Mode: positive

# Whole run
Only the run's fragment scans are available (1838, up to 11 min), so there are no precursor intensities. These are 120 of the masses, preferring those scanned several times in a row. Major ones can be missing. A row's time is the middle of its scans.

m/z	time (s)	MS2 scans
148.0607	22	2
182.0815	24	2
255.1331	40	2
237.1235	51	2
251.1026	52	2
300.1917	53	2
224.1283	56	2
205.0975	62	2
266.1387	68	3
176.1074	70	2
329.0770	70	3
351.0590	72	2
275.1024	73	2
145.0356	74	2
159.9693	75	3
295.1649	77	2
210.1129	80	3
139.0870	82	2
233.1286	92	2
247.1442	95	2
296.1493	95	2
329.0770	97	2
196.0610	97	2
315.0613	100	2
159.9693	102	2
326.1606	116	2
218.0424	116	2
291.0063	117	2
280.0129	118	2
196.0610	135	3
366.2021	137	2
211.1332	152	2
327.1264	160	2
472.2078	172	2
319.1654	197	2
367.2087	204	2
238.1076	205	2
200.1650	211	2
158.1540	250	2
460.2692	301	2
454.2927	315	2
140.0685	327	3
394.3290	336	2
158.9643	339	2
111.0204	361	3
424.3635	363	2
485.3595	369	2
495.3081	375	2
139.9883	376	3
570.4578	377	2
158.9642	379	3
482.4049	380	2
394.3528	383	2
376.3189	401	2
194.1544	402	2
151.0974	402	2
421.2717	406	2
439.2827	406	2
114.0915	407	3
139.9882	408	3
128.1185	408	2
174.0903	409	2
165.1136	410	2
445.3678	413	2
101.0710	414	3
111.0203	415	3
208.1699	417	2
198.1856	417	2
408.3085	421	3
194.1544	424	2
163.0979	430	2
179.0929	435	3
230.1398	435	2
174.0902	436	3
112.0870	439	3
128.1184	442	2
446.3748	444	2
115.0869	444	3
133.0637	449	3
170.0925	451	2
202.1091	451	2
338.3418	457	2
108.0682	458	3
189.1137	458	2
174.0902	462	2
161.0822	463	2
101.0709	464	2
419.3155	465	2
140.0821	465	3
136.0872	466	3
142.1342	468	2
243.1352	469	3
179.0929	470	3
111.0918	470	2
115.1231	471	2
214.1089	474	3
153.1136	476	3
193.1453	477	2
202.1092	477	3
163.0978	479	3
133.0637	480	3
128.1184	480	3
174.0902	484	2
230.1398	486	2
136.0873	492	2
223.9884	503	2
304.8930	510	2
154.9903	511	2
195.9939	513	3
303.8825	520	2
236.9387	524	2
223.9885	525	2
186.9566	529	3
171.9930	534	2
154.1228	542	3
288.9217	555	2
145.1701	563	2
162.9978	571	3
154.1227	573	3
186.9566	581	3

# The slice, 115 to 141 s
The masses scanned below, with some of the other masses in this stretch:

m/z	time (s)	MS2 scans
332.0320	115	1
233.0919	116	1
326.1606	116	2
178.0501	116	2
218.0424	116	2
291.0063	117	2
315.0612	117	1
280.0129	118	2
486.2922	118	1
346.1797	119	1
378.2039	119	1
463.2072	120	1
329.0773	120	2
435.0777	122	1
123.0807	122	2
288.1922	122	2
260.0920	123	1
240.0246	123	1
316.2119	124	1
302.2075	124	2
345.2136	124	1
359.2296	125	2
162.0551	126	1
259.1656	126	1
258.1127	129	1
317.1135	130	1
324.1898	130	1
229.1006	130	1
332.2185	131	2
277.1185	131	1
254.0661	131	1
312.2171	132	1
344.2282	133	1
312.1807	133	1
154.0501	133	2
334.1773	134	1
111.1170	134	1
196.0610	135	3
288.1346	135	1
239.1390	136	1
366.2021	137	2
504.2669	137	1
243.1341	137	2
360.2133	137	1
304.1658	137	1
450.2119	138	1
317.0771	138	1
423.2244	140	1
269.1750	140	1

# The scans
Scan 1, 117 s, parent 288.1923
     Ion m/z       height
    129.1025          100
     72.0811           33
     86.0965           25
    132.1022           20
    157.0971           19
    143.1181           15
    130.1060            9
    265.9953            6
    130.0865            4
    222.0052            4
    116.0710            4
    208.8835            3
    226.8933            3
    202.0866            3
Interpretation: Ion C13H26N3O4+, likely [M+H]+ of C13H25N3O4; structure open. Confidence 0.96.
Ranked candidates for C13H25N3O4 [M+H]+:
- Gly-Val-Leu, CC(C)CC(NC(=O)C(NC(=O)CN)C(C)C)C(=O)O: 0.32
- Gly-Val-Ile, CCC(C)C(NC(=O)C(NC(=O)CN)C(C)C)C(=O)O: 0.07
- something else: 0.61
Annotated peaks:
- 72.0811 C4H10N+
- 86.0965 C5H12N+
- 129.1025 C6H13N2O+
- 130.0865 C6H12NO2+
- 132.1022 C6H14NO2+
- 143.1181 C7H15N2O+
- 157.0971 C7H13N2O2+

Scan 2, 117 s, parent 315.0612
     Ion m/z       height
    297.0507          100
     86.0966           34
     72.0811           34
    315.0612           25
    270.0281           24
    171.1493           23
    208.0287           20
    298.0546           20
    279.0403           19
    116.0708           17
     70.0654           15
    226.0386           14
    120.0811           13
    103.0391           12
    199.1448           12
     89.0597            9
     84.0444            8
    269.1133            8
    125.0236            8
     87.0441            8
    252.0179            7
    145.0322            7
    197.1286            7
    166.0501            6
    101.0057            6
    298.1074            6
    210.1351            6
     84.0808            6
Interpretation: Ion formula probably C15H11N2O6+. A better scan would help confirm this.

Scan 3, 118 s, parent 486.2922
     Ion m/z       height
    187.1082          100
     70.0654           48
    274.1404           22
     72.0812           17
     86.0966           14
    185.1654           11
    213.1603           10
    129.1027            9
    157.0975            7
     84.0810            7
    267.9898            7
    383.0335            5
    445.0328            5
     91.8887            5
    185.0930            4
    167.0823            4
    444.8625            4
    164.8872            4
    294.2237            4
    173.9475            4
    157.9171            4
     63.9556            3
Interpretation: Ion C22H40N5O7+, likely [M+H]+ of C22H39N5O7; structure open. Confidence 0.97.
Ranked candidates for C22H39N5O7 [M+H]+:
- CC(C)CC(NC(=O)C(N)C(C)C)C(=O)NC(CO)C(=O)N1CCCC1C(=O)NC(C)C(=O)O: 0.11
- CCC(C)C(NC(=O)C(N)C(C)C)C(=O)NC(CO)C(=O)N1CCCC1C(=O)NC(C)C(=O)O (in silico): 0.03
- something else: 0.86
Annotated peaks:
- 70.0654 C4H8N+
- 72.0812 C4H10N+
- 84.0810 C5H10N+
- 86.0966 C5H12N+
- 129.1027 C6H13N2O+
- 157.0975 C7H13N2O2+
- 167.0823 C8H11N2O2+
- 185.0930 C8H13N2O3+
- 185.1654 C10H21N2O+
- 187.1082 C8H15N2O3+
- 213.1603 C11H21N2O2+
- 274.1404 C11H20N3O5+

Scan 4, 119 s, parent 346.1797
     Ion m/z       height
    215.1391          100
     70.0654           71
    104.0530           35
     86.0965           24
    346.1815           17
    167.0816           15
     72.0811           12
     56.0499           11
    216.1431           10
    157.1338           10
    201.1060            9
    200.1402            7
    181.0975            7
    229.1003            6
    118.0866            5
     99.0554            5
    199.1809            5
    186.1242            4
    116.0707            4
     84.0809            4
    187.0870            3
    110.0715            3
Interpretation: Ion C15H28N3O4S+, likely [M+H]+ of C15H27N3O4S; structure open. Confidence 0.96.
Ranked candidates for C15H27N3O4S [M+H]+:
- Met-Pro-Val, CSCCC(N)C(=O)N1CCCC1C(=O)NC(C(=O)O)C(C)C: 0.32
- something else: 0.68
Annotated peaks:
- 56.0499 C3H6N+
- 70.0654 C4H8N+
- 72.0811 C4H10N+
- 86.0965 C5H12N+
- 99.0554 C4H7N2O+
- 104.0530 C4H10NS+
- 118.0866 C5H12NO2+
- 157.1338 C8H17N2O+
- 167.0816 C8H11N2O2+
- 181.0975 C9H13N2O2+
- 186.1242 C8H16N3O2+
- 199.1809 C11H23N2O+
- 200.1402 C9H18N3O2+
- 201.1060 C9H17N2OS+
- 215.1391 C10H19N2O3+
- 229.1003 C10H17N2O2S+
- 346.1815 precursor

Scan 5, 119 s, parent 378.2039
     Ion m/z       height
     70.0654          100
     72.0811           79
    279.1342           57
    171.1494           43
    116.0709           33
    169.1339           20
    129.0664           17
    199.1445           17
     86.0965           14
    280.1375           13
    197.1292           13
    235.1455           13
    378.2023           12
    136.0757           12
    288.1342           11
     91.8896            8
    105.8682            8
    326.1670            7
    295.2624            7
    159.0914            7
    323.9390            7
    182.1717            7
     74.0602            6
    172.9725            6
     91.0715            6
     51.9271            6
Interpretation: Ion C19H28N3O5+, likely [M+H]+ of C19H27N3O5; structure open. Confidence 0.94.
Annotated peaks:
- 70.0654 C4H8N+
- 72.0811 C4H10N+
- 74.0602 C3H8NO+
- 86.0965 C5H12N+
- 116.0709 C5H10NO2+
- 129.0664 C5H9N2O2+
- 136.0757 C8H10NO+
- 159.0914 C10H11N2+
- 169.1339 C9H17N2O+
- 171.1494 C9H19N2O+
- 197.1292 C10H17N2O2+
- 199.1445 C10H19N2O2+
- 279.1342 C14H19N2O4+ (loss of C5H9NO)
- 288.1342 C15H18N3O3+ (loss of C4H10O2)
- 378.2023 precursor

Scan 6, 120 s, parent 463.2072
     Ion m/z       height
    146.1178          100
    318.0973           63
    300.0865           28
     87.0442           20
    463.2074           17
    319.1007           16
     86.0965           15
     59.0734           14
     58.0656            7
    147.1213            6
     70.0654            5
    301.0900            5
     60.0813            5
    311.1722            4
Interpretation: Ranked ion formulas (unconfirmed): C23H31N2O8+, score 0.52. Top candidate: [M+H]+ of C23H30N2O8. Assuming C23H31N2O8+: assigned product ions: 318.0973 C16H16NO6+, 300.0865 C16H14NO5+, 146.1178 C7H16NO2+, 87.0442 C4H7O2+, 86.0965 C5H12N+, 70.0654 C4H8N+, 60.0813 C3H10N+, 58.0656 C3H8N+. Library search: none.

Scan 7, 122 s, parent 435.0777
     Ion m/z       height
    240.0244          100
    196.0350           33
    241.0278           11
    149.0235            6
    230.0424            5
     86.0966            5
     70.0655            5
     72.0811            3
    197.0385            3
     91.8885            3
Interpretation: Small ions: 86.0966 C5H12N+. Ranked ion formulas (unconfirmed): C13H21N2NaO11P+, score 0.18. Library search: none.

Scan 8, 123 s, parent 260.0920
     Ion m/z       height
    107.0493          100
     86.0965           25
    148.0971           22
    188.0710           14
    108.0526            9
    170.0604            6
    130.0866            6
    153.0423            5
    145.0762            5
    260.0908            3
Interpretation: Ion formula probably C14H14NO4+. Confidence 0.55.
Annotated peaks:
- 107.0493 C7H7O+
- 170.0604 C11H8NO+ (loss of C3H6O3)
- 188.0710 C11H10NO2+ (loss of C3H4O2)
- 260.0908 precursor

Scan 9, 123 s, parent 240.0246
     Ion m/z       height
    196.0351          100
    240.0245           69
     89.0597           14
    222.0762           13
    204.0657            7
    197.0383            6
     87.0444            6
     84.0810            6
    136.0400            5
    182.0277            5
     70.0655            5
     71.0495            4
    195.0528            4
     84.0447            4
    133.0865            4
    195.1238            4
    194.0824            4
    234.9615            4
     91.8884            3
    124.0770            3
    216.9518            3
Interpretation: Neutral losses: CO2 to 196.0351. No formula scored well. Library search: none.

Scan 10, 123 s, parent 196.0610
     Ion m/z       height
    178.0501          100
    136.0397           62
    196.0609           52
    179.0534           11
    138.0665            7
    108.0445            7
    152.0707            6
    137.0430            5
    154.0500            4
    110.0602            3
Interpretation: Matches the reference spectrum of N-Acetyl Mesalazine. Formula C9H9NO4, ion [M+H]+, structure CC(=O)Nc1ccc(O)c(C(=O)O)c1.
Annotated peaks:
- 108.0445 C6H6NO+ (loss of C3H4O3)
- 136.0397 C7H6NO2+ (loss of C2H4O2)
- 152.0707 C8H10NO2+ (loss of CO2)
- 154.0500 C7H8NO3+ (loss of C2H2O)
- 178.0501 C9H8NO3+ (loss of H2O)
- 196.0609 precursor

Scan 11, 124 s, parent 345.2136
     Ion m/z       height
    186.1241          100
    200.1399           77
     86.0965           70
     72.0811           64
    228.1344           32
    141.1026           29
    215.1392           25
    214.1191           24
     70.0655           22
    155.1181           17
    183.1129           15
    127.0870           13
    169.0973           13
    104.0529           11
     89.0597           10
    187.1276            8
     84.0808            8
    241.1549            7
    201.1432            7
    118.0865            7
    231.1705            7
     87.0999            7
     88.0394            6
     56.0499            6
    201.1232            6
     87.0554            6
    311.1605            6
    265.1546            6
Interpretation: Ion C15H29N4O5+, likely [M+H]+ of C15H28N4O5; structure open. Confidence 0.98.
Annotated peaks:
- 56.0499 C3H6N+
- 70.0655 C4H8N+
- 72.0811 C4H10N+
- 84.0808 C5H10N+
- 86.0965 C5H12N+
- 87.0554 C3H7N2O+
- 88.0394 C3H6NO2+
- 89.0597 C4H9O2+
- 118.0865 C5H12NO2+
- 127.0870 C6H11N2O+
- 141.1026 C7H13N2O+
- 155.1181 C8H15N2O+
- 169.0973 C8H13N2O2+
- 183.1129 C9H15N2O2+
- 186.1241 C8H16N3O2+
- 200.1399 C9H18N3O2+
- 201.1232 C9H17N2O3+
- 214.1191 C9H16N3O3+
- 215.1392 C10H19N2O3+
- 228.1344 C10H18N3O3+
- 231.1705 C11H23N2O3+
- 241.1549 C12H21N2O3+
- 265.1546 C14H21N2O3+

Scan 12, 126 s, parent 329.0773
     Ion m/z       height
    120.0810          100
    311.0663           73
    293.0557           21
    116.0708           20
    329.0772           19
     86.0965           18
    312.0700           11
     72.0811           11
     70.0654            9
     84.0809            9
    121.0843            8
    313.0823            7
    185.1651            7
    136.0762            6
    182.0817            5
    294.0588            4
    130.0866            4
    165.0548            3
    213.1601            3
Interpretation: Ion formula probably C16H13N2O6+. This spectrum alone may not be enough to confirm it.

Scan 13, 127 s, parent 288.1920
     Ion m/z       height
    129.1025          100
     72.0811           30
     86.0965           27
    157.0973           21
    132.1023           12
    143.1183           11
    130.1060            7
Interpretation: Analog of ValylIsoleucine (CCC(C)C(NC(=O)C(N)C(C)C)C(=O)O); mass difference +57.0215, +C2H3NO. (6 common, 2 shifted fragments) Ion C13H26N3O4+, neutral C13H25N3O4. The link is tentative.
Annotated peaks:
- 72.0811 C4H10N+
- 86.0965 C5H12N+
- 129.1025 C6H13N2O+
- 132.1023 C6H14NO2+
- 143.1183 C7H15N2O+

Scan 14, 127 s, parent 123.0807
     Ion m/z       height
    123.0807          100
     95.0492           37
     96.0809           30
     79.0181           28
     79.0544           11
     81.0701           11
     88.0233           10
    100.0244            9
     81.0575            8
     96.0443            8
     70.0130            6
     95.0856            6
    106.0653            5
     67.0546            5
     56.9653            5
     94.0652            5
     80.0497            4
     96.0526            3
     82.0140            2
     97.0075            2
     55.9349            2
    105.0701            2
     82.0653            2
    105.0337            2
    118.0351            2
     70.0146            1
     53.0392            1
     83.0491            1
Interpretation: Ion C8H11O+, likely [M+H]+ of C8H10O; structure open. Confidence 0.91.
Annotated peaks:
- 67.0546 C5H7+ (loss of C3H4O)
- 79.0181 C5H3O+ (loss of C3H8)
- 79.0544 C6H7+ (loss of C2H4O)
- 81.0701 C6H9+ (loss of C2H2O)
- 95.0492 C6H7O+ (loss of C2H4)
- 95.0856 C7H11+ (loss of CO)
- 105.0701 C8H9+ (loss of H2O)
- 123.0807 precursor

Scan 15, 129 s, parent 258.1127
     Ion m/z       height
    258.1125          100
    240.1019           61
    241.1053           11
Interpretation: Ion C15H16NO3+, likely [M+H]+ of C15H15NO3; structure open. Confidence 0.95.
Annotated peaks:
- 240.1019 C15H14NO2+ (loss of H2O)
- 258.1125 precursor

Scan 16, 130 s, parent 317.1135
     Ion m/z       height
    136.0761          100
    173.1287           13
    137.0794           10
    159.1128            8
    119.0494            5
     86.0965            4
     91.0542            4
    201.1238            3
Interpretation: Ion C16H17N2O5+, likely [M+H]+ of C16H16N2O5; structure open. Confidence 0.92. Class: Carboxylic acids and derivatives.
Ranked candidates for C16H16N2O5 [M+H]+:
- NC(Cc1ccc(O)cc1)C(=O)Nc1ccc(O)c(C(=O)O)c1 (in silico): 0.20
- something else: 0.80
Annotated peaks:
- 119.0494 C8H7O+
- 136.0761 C8H10NO+

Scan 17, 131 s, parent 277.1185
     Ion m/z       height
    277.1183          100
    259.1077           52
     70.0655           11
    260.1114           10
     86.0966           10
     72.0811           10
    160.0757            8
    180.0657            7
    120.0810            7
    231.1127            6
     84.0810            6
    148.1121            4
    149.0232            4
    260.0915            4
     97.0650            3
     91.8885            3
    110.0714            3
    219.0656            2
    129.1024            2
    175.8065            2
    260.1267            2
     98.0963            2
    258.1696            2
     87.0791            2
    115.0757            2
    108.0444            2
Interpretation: Ion C14H17N2O4+, likely [M+H]+ of C14H16N2O4; structure open. Confidence 0.82.
Annotated peaks:
- 70.0655 C4H8N+
- 72.0811 C4H10N+
- 84.0810 C5H10N+
- 86.0966 C5H12N+
- 97.0650 C6H9O+
- 120.0810 C8H10N+
- 129.1024 C6H13N2O+
- 148.1121 C10H14N+
- 149.0232 C8H5O3+
- 160.0757 C10H10NO+
- 180.0657 C9H10NO3+ (loss of C5H7NO)
- 219.0656 C12H11O4+ (loss of C2H6N2)
- 231.1127 C13H15N2O2+ (loss of CH2O2)
- 259.1077 C14H15N2O3+ (loss of H2O)
- 260.0915 C14H14NO4+ (loss of NH3)
- 277.1183 precursor

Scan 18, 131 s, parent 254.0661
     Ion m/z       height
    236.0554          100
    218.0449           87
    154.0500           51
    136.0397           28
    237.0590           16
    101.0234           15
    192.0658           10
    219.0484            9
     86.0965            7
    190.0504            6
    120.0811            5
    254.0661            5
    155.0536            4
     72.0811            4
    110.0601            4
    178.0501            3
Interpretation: Ion C11H12NO6+, likely [M+H]+ of C11H11NO6; structure open. Confidence 0.99.
Ranked candidates for C11H11NO6 [M+H]+:
- 5-(3-carboxypropanoylamino)-2-hydroxybenzoic acid, O=C(O)CCC(=O)Nc1ccc(O)c(C(=O)O)c1: 0.49
- 4-(3-carboxypropanoylamino)-2-hydroxybenzoic acid, O=C(O)CCC(=O)Nc1ccc(C(=O)O)c(O)c1: 0.12
- something else: 0.39
Annotated peaks:
- 101.0234 C4H5O3+
- 120.0811 C8H10N+
- 136.0397 C7H6NO2+
- 154.0500 C7H8NO3+
- 190.0504 C10H8NO3+ (loss of CH2O2 + H2O)
- 192.0658 C10H10NO3+ (loss of CH2O3)
- 218.0449 C11H8NO4+ (loss of 2 H2O)
- 236.0554 C11H10NO5+ (loss of H2O)
- 254.0661 precursor

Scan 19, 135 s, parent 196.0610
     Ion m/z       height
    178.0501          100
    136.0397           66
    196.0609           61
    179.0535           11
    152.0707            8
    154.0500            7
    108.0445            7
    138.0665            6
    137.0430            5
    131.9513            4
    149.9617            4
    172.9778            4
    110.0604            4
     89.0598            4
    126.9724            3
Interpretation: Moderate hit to N-Acetyl Mesalazine, CC(=O)Nc1ccc(O)c(C(=O)O)c1; C9H9NO4 as [M+H]+. The formula is firmer than the structure.
Annotated peaks:
- 108.0445 C6H6NO+ (loss of C3H4O3)
- 136.0397 C7H6NO2+ (loss of C2H4O2)
- 152.0707 C8H10NO2+ (loss of CO2)
- 154.0500 C7H8NO3+ (loss of C2H2O)
- 178.0501 C9H8NO3+ (loss of H2O)
- 196.0609 precursor

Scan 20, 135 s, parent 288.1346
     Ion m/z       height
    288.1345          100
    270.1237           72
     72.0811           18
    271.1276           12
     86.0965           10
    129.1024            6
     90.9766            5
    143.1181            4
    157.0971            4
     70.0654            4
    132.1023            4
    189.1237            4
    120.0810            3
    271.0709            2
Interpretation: Ion formula probably C15H18N3O3+. Confidence 0.69.
Annotated peaks:
- 70.0654 C4H8N+
- 72.0811 C4H10N+
- 86.0965 C5H12N+
- 120.0810 C8H10N+
- 129.1024 C6H13N2O+
- 157.0971 C7H13N2O2+
- 270.1237 C15H16N3O2+ (loss of H2O)
- 288.1345 precursor

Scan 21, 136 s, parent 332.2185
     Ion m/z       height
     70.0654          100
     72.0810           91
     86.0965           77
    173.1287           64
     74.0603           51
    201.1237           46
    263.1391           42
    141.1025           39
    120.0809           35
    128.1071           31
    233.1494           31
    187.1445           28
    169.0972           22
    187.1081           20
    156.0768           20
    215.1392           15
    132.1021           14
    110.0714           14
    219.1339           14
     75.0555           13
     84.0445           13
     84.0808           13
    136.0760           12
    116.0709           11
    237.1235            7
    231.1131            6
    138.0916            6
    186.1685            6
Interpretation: Ion C15H30N3O5+, likely [M+H]+ of C15H29N3O5; structure open. Confidence 0.96.
Annotated peaks:
- 70.0654 C4H8N+
- 72.0810 C4H10N+
- 74.0603 C3H8NO+
- 75.0555 C2H7N2O+
- 84.0445 C4H6NO+
- 84.0808 C5H10N+
- 86.0965 C5H12N+
- 110.0714 C5H8N3+
- 116.0709 C5H10NO2+
- 120.0809 C8H10N+
- 128.1071 C7H14NO+
- 132.1021 C6H14NO2+
- 136.0760 C8H10NO+
- 138.0916 C8H12NO+
- 141.1025 C7H13N2O+
- 156.0768 C6H10N3O2+
- 169.0972 C8H13N2O2+
- 173.1287 C8H17N2O2+
- 187.1081 C8H15N2O3+
- 187.1445 C9H19N2O2+
- 201.1237 C9H17N2O3+
- 215.1392 C10H19N2O3+
- 219.1339 C9H19N2O4+
- 233.1494 C10H21N2O4+ (loss of C5H9NO)
- 237.1235 C12H17N2O3+

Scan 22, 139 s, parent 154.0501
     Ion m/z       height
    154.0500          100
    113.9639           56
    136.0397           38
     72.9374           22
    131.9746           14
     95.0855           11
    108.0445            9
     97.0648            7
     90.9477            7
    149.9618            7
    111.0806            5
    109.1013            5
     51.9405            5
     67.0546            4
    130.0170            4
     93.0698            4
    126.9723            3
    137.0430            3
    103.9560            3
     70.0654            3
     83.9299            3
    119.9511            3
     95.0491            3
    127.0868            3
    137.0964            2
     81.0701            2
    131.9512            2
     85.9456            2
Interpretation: Ion C7H8NO3+, likely [M+H]+ of C7H7NO3; structure open.

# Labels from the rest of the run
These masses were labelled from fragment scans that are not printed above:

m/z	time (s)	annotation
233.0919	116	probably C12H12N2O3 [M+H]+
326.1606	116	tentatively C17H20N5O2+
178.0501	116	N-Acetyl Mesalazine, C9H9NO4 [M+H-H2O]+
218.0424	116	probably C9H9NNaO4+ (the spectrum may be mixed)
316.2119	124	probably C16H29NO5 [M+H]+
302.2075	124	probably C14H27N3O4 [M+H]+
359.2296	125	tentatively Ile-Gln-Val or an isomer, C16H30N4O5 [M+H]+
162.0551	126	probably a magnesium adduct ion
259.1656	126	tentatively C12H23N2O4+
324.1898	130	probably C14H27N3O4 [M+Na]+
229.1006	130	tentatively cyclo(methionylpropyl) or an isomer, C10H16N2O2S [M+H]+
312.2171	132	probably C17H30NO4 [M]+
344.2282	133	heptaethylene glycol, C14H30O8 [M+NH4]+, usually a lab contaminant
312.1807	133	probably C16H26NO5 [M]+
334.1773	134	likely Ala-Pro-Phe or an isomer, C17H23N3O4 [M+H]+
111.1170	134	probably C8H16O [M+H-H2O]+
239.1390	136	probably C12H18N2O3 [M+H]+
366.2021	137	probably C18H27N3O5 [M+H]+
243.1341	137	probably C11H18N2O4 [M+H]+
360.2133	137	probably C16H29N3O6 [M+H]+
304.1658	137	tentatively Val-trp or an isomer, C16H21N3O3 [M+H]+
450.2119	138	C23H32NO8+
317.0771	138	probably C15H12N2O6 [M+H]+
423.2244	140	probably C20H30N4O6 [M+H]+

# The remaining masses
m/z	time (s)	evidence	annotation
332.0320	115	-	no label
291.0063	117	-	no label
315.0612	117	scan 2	tentatively C15H11N2O6+
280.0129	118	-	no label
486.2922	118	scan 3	probably C22H39N5O7 [M+H]+
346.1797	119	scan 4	probably C15H27N3O4S [M+H]+
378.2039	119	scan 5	probably C19H27N3O5 [M+H]+
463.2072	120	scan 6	no label
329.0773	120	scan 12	tentatively C16H13N2O6+
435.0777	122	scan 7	no label
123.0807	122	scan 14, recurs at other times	probably C8H10O [M+H]+ (perhaps background, or a peak's tail)
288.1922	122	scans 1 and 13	probably C13H25N3O4 [M+H]+
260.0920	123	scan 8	tentatively C14H14NO4+
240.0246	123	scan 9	no label
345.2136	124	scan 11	probably C15H28N4O5 [M+H]+
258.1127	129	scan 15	probably C15H15NO3 [M+H]+
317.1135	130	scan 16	probably C16H16N2O5 [M+H]+
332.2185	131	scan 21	probably C15H29N3O5 [M+H]+
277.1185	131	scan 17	probably C14H16N2O4 [M+H]+
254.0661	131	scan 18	probably C11H11NO6 [M+H]+
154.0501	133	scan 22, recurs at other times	probably C7H7NO3 [M+H]+ (perhaps background, or a peak's tail)
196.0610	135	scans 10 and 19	putatively N-Acetyl Mesalazine, C9H9NO4 [M+H]+
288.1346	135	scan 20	tentatively C15H18N3O3+
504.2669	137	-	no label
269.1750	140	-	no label